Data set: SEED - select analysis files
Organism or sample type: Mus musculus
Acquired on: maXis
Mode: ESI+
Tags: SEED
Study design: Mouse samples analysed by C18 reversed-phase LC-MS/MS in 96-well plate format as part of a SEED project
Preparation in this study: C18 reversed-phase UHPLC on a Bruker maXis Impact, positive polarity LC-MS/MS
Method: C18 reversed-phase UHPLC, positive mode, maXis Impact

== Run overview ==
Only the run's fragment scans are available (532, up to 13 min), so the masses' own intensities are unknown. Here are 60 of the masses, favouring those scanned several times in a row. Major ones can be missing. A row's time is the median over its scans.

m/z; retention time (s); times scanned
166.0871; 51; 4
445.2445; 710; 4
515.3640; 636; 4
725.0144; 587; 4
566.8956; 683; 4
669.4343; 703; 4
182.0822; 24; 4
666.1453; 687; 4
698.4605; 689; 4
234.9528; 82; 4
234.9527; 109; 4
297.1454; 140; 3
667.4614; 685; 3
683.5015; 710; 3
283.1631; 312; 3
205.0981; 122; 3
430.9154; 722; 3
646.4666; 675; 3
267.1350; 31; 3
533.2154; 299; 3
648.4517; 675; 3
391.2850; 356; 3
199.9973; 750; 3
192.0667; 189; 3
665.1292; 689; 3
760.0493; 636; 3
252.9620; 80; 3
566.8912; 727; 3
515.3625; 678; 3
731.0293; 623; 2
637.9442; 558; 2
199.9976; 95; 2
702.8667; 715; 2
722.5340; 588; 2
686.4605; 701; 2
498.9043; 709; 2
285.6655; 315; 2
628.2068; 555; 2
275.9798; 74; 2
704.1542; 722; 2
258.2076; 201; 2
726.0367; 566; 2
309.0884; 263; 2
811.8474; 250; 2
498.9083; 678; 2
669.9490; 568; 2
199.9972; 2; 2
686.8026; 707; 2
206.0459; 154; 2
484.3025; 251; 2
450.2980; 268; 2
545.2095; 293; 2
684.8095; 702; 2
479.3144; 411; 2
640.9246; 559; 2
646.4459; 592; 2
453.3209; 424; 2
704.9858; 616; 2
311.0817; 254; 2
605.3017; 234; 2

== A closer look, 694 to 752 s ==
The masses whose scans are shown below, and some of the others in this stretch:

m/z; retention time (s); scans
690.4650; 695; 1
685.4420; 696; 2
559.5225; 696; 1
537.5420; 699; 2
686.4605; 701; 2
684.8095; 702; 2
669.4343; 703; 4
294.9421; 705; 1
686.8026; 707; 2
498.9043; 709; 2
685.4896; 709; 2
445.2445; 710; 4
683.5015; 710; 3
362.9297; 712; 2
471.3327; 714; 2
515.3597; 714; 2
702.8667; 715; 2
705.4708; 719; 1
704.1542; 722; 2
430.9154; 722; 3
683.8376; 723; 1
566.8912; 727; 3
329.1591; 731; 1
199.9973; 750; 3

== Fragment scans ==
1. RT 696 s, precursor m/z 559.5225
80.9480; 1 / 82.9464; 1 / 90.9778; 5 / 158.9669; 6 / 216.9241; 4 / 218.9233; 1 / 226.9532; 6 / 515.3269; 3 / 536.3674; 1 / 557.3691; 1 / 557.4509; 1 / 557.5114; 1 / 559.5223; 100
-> The ion is C34H68N2NaO2+. Another ion of the same compound would help confirm this.

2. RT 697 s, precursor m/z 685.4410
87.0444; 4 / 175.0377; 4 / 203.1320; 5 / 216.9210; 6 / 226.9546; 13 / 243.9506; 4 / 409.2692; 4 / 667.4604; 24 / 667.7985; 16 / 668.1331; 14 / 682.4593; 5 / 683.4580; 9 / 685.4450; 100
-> Ion formula probably C42H63NaO4P+. Another ion of the same compound would help confirm this.

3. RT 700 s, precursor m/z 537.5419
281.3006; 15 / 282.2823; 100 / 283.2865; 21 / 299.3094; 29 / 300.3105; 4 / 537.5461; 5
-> Tentatively N-[2-(hexadecanoylamino)ethyl]hexadecanamide, CCCCCCCCCCCCCCCC(=O)NCCNC(=O)CCCCCCCCCCCCCCC or a related isomer (C34H68N2O2, [M+H]+). Confidence 0.68. Class: Fatty Acyls.
Peaks: 282.2823 = C18H36NO+ | 299.3094 = C18H39N2O+

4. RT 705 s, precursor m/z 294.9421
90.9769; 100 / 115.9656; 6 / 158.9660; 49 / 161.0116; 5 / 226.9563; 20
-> Likely salt cluster ion. Confidence 0.80.

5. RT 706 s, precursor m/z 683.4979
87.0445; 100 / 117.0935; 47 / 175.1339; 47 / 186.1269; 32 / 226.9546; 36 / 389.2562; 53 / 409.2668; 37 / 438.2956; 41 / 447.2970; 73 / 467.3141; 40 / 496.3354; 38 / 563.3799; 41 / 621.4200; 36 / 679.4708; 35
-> Low-mass fragments fit 87.0445 C4H7O2+.

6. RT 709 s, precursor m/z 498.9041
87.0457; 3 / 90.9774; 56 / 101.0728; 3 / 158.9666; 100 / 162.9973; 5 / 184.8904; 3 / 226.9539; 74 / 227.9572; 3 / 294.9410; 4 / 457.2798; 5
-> Likely salt cluster ion. Confidence 0.96.

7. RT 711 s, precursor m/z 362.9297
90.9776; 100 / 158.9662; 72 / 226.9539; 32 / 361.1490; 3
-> Likely salt cluster ion. Confidence 0.80.

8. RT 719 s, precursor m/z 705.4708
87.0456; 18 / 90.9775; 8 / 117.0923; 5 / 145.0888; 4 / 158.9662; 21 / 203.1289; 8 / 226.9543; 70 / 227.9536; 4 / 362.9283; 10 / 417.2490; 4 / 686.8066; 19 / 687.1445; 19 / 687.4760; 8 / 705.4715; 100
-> Low-mass fragments fit 117.0923 C6H13O2+, 87.0456 C4H7O2+.

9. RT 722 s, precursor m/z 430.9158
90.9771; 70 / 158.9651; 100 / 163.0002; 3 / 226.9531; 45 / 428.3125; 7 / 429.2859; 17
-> Likely salt cluster ion. Confidence 0.84.

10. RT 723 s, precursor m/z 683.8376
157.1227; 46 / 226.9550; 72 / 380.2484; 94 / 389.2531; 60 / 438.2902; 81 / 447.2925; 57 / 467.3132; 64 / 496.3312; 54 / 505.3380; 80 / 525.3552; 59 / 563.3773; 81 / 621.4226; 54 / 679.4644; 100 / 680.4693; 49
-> Unknown.

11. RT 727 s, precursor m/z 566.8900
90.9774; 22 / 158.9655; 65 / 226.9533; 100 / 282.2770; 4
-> Likely salt cluster ion. Confidence 0.80.

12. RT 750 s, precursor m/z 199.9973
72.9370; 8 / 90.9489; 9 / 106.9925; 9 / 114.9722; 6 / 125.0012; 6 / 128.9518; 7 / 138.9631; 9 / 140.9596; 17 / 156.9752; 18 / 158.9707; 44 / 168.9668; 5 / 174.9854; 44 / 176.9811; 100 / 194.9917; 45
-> Likely inorganic or metal-containing ion. Confidence 0.80.

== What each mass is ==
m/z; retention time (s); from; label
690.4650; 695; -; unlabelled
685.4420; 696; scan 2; tentatively C42H63NaO4P+
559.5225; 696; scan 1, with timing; probably [M+Na]+ of the molecule that gives 537.5420 (tentatively N-[2-(hexadecanoylamino)ethyl]hexadecanamide or an isomer), usually a lab contaminant
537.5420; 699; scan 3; tentatively N-[2-(hexadecanoylamino)ethyl]hexadecanamide or an isomer, C34H68N2O2 [M+H]+, usually a lab contaminant
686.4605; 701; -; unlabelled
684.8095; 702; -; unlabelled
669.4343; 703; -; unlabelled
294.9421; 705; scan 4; probably a salt cluster ion
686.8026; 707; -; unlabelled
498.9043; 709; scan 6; probably a salt cluster ion
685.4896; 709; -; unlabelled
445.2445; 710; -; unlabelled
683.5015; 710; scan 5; unlabelled
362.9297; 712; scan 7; probably a salt cluster ion
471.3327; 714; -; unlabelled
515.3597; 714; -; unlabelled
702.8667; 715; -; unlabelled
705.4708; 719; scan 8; unlabelled
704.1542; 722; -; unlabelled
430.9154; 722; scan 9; probably a salt cluster ion
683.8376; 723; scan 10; unlabelled
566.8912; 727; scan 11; probably a salt cluster ion
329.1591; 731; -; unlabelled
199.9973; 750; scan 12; probably an inorganic or metal-containing ion

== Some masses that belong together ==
- At 699 s, 2 masses probably come from one molecule, tentatively N-[2-(hexadecanoylamino)ethyl]hexadecanamide or an isomer (C34H68N2O2), usually a lab contaminant: 537.5420 [M+H]+ and 559.5225 [M+Na]+.